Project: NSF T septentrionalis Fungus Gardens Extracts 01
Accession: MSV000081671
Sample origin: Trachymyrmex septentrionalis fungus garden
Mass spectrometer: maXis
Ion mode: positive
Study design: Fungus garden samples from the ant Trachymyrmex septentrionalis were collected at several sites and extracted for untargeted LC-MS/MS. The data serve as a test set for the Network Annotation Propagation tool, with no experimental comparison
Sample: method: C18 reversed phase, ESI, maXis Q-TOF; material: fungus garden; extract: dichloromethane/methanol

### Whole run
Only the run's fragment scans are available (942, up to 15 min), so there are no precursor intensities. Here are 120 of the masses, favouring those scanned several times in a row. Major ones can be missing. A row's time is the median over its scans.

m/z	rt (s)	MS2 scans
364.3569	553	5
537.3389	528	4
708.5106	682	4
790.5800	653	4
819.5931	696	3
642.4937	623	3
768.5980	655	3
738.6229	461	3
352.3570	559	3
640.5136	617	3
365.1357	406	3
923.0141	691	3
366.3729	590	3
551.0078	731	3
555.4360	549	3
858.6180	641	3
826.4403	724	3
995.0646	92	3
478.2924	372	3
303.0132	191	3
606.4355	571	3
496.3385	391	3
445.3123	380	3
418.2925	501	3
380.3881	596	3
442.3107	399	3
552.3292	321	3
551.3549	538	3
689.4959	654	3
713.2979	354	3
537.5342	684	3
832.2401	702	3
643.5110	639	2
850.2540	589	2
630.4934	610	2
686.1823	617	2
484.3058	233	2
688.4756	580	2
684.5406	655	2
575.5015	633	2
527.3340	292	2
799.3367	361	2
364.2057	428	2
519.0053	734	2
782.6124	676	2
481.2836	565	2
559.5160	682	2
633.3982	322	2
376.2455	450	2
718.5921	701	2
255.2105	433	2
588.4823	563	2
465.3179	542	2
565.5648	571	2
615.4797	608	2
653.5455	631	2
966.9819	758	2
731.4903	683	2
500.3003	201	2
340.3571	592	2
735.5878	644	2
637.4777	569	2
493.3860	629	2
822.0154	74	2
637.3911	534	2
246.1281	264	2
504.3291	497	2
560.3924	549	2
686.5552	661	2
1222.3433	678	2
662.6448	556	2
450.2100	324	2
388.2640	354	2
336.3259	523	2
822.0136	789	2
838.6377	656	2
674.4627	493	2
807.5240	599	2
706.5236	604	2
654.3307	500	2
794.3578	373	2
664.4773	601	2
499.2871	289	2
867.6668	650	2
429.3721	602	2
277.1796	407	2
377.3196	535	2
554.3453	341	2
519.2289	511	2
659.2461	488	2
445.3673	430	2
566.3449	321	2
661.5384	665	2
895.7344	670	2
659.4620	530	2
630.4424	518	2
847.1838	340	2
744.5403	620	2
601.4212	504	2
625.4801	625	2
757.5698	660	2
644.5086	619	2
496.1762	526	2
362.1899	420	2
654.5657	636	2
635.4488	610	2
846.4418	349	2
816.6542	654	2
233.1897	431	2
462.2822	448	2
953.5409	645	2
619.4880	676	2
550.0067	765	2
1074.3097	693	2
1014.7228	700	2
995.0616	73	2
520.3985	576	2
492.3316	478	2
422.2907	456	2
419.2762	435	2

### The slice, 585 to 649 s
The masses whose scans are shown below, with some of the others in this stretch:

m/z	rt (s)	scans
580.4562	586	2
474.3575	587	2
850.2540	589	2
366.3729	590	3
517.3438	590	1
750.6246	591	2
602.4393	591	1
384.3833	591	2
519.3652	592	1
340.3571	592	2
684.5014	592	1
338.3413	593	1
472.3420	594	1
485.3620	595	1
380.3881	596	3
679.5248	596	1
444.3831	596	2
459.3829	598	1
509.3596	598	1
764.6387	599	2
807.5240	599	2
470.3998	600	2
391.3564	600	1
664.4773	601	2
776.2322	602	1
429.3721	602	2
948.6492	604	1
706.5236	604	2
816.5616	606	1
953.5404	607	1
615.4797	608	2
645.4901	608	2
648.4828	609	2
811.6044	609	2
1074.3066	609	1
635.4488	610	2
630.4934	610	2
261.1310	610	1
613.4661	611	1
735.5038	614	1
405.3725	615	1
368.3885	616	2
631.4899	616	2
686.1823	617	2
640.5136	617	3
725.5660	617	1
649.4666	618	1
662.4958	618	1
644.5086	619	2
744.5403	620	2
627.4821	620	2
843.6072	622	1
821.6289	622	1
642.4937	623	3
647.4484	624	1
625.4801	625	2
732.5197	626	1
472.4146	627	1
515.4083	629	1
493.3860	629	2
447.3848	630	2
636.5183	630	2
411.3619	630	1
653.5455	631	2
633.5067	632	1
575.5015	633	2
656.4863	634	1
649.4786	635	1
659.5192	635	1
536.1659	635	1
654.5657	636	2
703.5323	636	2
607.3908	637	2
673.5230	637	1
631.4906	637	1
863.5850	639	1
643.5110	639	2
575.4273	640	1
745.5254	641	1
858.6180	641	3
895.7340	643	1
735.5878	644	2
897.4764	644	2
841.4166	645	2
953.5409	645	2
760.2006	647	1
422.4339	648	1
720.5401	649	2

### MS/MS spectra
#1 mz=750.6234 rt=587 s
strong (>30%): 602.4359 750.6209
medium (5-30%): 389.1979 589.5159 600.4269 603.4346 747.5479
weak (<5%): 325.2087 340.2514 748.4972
Ion formula probably C45H84NO7+. This scan alone may not settle the call.

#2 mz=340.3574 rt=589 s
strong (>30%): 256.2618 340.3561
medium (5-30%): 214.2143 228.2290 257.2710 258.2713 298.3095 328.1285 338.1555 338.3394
The ion is C22H46NO+. This scan alone may not settle the call.

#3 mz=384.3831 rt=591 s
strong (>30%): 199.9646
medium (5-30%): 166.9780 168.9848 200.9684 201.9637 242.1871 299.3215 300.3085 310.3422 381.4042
Ion formula probably C24H50NO2+. Some main peaks are unassigned, so the spectrum may be mixed.

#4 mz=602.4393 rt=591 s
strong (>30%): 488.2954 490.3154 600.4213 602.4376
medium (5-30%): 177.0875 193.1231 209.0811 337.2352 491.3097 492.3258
Ion formula probably C34H61NNaO6+. This scan alone may not settle the call.
Assigned peaks:
- 177.0875 C9H14NaO2+
- 193.1231 C12H17O2+
- 209.0811 C11H13O4+
- 337.2352 C18H34NaO4+
- 488.2954 C26H43NNaO6+ (loss of C8H18)
- 490.3154 C26H45NNaO6+ (loss of C8H16)
- 602.4376 C34H61NNaO6+ precursor

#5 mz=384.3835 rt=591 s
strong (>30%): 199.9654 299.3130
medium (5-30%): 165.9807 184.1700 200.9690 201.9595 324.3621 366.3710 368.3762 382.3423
The ion is C24H50NO2+. Some main peaks are unassigned, so the spectrum may be mixed.

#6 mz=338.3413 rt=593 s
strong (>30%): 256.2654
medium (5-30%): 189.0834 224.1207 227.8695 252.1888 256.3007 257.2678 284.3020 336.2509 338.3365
The ion is C22H44NO+. This scan alone may not settle the call.

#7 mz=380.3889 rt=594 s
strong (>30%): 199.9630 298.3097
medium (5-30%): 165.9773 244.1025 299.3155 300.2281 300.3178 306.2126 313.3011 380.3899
The ion is C25H50NO+. This scan alone may not settle the call.

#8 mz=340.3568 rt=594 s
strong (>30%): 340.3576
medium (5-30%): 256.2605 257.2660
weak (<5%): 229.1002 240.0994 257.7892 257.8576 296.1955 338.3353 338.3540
The ion is C22H46NO+. This scan alone may not settle the call.

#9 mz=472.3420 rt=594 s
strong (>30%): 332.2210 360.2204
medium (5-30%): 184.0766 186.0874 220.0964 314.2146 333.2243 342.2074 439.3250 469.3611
Ion formula probably C29H46NO4+.
Assigned peaks:
- 220.0964 C12H14NO3+
- 332.2210 C20H30NO3+ (loss of C9H16O)
- 342.2074 C21H28NO3+ (loss of C8H18O)

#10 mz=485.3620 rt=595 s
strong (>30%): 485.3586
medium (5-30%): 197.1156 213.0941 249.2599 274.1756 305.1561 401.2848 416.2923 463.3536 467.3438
Ion formula probably C29H50NaO4+. This ion alone may not settle the call.

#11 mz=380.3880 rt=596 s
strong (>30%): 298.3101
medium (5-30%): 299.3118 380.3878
Likely formula C25H49NO ([M+H]+, ion C25H50NO+).
Assigned peaks:
- 298.3101 C19H40NO+ (loss of C6H10)
- 380.3878 C25H50NO+ precursor

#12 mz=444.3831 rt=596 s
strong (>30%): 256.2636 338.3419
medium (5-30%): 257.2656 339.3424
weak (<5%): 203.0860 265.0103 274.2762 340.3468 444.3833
Ranked ion formulas (unconfirmed): C29H50NO2+, score 0.81. Top candidate: [M+H]+ of C29H49NO2. If C29H50NO2+: assigned ions: 338.3419 C22H44NO+, 256.2636 C16H34NO+. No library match.

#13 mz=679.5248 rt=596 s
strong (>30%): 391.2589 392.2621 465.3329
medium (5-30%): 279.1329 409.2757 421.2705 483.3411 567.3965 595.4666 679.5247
Ranked ion formulas (unconfirmed): C39H71N2O7+, score 0.28. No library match.

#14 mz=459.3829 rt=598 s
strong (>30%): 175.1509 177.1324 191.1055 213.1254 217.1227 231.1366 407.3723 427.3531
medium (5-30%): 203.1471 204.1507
Ion formula probably C30H51O3+.

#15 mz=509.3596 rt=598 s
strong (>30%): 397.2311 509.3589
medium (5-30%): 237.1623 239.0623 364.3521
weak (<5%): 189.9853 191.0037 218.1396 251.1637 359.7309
Ion formula probably C31H50NaO4+. This ion alone may not settle the call.

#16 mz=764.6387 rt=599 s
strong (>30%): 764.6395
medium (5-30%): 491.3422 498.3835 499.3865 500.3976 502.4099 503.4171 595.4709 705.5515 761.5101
Ion formula probably C46H86NO7+.

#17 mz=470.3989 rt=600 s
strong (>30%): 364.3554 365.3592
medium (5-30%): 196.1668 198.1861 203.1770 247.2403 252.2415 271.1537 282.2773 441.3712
Ion formula probably C31H52NO2+.

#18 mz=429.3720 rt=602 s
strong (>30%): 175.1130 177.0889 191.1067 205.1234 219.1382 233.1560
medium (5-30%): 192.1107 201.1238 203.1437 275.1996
The ion is C29H49O2+.

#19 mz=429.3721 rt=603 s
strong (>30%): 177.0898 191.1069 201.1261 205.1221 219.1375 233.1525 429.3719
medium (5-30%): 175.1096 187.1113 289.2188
The ion is C29H49O2+.
Assigned peaks:
- 187.1113 C13H15O+
- 191.1069 C12H15O2+
- 205.1221 C13H17O2+
- 219.1375 C14H19O2+
- 233.1525 C15H21O2+ (loss of C14H28)
- 429.3719 C29H49O2+ precursor
Candidates, with the chance of each:
- Cc1c(C)c2c(c(C)c1O)C=CC(C)(CCCC(C)CCCC(C)CCCC(C)C)O2 as [M+H]+, p=14%
- Tocopherylquinone, CC1=C(C)C(=O)C(CCC(C)(O)CCCC(C)CCCC(C)CCCC(C)C)=C(C)C1=O as [M+H-H2O]+, p=4%
- none of these, p=82%

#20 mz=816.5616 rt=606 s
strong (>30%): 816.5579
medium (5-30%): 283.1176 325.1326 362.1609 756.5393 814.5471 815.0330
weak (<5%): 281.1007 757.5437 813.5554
Losses from the precursor: C2H4O2 to 756.5393. No formula scored well. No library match.

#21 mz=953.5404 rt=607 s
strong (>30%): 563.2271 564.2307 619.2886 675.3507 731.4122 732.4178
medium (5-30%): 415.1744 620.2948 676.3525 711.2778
Ion formula probably C56H74N4NaO8+. This ion alone may not settle the call.
Assigned peaks:
- 711.2778 C40H40N4NaO7+
- 731.4122 C43H56N4NaO5+

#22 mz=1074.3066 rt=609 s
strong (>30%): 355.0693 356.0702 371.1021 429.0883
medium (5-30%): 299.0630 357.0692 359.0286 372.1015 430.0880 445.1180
Likely siloxane background ion.

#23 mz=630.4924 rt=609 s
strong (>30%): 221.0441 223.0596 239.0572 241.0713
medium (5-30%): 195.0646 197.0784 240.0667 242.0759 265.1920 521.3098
Ion formula probably C35H68NO8+. This scan alone may not settle the call.
Assigned peaks:
- 195.0646 C10H11O4+
- 221.0441 C11H9O5+
- 223.0596 C11H11O5+
- 241.0713 C11H13O6+

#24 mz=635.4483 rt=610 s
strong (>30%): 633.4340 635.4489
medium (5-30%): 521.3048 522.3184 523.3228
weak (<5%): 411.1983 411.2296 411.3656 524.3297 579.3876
Ion formula probably C35H64NaO8+. This ion alone may not settle the call.

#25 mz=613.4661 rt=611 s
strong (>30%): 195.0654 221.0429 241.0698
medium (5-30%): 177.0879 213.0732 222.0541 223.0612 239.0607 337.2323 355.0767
Ion formula probably C35H65O8+. This ion alone may not settle the call.

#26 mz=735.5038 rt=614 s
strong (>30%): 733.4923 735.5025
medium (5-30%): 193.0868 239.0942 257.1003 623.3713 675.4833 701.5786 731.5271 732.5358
Ion formula probably C40H72NaO10+. This scan alone may not settle the call.

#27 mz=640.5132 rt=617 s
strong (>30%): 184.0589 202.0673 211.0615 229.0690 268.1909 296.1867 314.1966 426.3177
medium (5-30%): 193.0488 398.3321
Ion formula probably C37H70NO7+. This scan alone may not settle the call.

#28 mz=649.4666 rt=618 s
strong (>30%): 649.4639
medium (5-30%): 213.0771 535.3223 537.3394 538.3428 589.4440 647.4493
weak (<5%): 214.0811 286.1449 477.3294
Ion formula probably C36H66NaO8+. This ion alone may not settle the call.

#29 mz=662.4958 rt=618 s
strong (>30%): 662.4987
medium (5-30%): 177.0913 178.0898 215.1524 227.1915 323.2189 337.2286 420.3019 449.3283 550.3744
Ion formula probably C37H69NNaO7+. This ion alone may not settle the call.

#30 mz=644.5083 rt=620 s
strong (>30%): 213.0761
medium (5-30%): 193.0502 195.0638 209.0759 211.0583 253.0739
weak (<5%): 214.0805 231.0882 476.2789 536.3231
Ion formula probably C36H70NO8+. This scan alone may not settle the call.
Assigned peaks:
- 193.0502 C10H9O4+
- 213.0761 C10H13O5+

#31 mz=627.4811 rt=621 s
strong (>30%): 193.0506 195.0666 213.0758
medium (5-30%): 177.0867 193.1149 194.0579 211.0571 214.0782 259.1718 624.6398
Ion formula probably C36H67O8+. This ion alone may not settle the call.
Assigned peaks:
- 194.0579 C10H10O4+•
- 213.0758 C10H13O5+

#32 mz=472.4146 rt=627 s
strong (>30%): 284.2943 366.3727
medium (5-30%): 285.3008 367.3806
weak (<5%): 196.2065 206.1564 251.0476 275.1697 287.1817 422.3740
Ranked ion formulas (unconfirmed): C31H54NO2+, score 0.76. Top candidate: [M+H]+ of C31H53NO2. If C31H54NO2+: fragment formulas: 366.3727 C24H48NO+, 284.2943 C18H38NO+. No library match.

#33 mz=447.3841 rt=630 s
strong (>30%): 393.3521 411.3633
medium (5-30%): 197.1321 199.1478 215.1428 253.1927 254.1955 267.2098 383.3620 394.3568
Ion formula probably C29H51O3+. This scan alone may not settle the call.
Assigned peaks:
- 197.1321 C15H17+
- 199.1478 C15H19+
- 215.1428 C15H19O+
- 393.3521 C29H45+ (loss of 3 H2O)
- 411.3633 C29H47O+ (loss of 2 H2O)
Candidates for C29H50O3 [M+H]+, with the chance of each:
- 3,7,16-Trihydroxystigmast-5-ene, CCC(CCC(C)C1C(O)CC2C3C(O)C=C4CC(O)CCC4(C)C3CCC21C)C(C)C, p=9%
- CC(CCC(C)C1C(O)CC2C3CCC4CC(O)CCC4(C)C3CC(O)C21C)C1CC1C, p=4%
- none of these, p=87%

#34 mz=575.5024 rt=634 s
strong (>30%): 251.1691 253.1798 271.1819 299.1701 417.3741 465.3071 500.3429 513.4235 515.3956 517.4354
Ion formula probably C37H67O4+. Some main peaks are unassigned, so the spectrum may be mixed.

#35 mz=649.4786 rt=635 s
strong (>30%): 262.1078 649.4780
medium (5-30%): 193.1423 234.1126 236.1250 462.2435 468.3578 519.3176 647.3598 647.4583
Ion formula probably C37H70KO6+. This ion alone may not settle the call.

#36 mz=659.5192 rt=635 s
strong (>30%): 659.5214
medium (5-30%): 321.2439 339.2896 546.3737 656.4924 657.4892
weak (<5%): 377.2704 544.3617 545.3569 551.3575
Ion formula probably C39H72NaO6+. This scan alone may not settle the call.

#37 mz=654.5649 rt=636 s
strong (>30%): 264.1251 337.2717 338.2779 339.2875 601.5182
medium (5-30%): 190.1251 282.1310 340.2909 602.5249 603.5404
Ion formula probably C39H76NO6+.

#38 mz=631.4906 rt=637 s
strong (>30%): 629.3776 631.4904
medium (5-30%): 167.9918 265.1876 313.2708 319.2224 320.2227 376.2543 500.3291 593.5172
The ion is C37H68NaO6+. This ion alone may not settle the call.

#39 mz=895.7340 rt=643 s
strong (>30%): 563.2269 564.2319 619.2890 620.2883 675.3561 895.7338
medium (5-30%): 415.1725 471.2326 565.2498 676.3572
Ion formula probably C55H100NaO7+. This ion alone may not settle the call. Some main peaks are unassigned, so the spectrum may be mixed.

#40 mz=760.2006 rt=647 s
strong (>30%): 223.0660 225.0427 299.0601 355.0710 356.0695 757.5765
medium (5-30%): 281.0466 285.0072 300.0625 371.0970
Likely siloxane background ion. This scan alone may not settle the call.

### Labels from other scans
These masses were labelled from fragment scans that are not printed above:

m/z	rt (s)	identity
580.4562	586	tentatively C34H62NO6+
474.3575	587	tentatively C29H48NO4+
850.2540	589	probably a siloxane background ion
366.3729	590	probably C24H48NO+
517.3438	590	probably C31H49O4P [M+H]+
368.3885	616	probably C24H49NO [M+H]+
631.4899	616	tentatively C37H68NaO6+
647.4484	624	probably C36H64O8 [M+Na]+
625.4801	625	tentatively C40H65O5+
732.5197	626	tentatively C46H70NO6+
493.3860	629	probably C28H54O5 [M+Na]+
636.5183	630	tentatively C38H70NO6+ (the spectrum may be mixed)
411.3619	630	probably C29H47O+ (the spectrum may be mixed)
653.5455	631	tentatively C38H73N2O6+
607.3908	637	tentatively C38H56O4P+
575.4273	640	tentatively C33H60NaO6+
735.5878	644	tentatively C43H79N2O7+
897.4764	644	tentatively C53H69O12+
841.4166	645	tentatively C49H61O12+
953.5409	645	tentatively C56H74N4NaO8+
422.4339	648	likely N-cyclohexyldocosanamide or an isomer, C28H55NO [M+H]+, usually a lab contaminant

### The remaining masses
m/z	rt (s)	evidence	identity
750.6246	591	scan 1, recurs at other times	tentatively C45H84NO7+ (perhaps background, or a peak's tail)
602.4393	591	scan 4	tentatively C34H61NNaO6+
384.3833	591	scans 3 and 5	tentatively C24H50NO2+ (the spectrum may be mixed)
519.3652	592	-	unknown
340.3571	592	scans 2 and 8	probably C22H46NO+
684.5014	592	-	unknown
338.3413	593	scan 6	probably C22H44NO+
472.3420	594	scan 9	tentatively C29H46NO4+
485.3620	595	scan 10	tentatively C29H50NaO4+
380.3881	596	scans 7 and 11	probably C25H49NO [M+H]+
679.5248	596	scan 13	unknown
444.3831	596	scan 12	unknown
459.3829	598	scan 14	tentatively C30H51O3+
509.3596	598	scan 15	tentatively C31H50NaO4+
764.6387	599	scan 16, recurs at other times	tentatively C46H86NO7+ (perhaps background, or a peak's tail)
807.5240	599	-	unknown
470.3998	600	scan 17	tentatively C31H52NO2+
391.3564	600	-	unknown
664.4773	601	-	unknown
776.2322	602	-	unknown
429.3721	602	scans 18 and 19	probably C29H49O2+
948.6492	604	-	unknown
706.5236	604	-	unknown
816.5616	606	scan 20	unknown
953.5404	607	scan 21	tentatively C56H74N4NaO8+
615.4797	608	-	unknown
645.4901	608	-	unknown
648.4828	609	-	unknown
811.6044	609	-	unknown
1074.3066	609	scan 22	probably a siloxane background ion
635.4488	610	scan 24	tentatively C35H64NaO8+
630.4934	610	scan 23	tentatively C35H68NO8+
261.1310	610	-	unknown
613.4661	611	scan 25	tentatively C35H65O8+
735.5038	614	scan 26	tentatively C40H72NaO10+
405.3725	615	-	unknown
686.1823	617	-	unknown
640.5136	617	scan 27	tentatively C37H70NO7+
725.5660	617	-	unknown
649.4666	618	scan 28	tentatively C36H66NaO8+
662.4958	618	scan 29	tentatively C37H69NNaO7+
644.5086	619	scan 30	tentatively C36H70NO8+
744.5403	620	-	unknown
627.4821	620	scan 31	tentatively C36H67O8+
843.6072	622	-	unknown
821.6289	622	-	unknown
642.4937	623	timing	probably [M+NH4]+ of the molecule that gives 647.4484 (C36H64O8)
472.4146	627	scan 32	unknown
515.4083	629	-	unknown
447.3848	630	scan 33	tentatively C29H51O3+
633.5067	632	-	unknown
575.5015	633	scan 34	tentatively C37H67O4+ (the spectrum may be mixed)
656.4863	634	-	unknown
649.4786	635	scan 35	tentatively C37H70KO6+
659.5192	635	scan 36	tentatively C39H72NaO6+
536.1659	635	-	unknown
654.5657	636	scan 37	tentatively C39H76NO6+
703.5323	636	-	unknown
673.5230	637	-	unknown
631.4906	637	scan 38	probably C37H68NaO6+
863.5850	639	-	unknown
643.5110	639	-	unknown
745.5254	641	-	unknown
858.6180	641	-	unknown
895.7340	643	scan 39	tentatively C55H100NaO7+ (the spectrum may be mixed)
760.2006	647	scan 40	probably a siloxane background ion
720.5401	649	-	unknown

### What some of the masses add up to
- At 624 s, 2 masses probably come from one molecule, C36H64O8: 647.4484 [M+Na]+ and 642.4937 [M+NH4]+.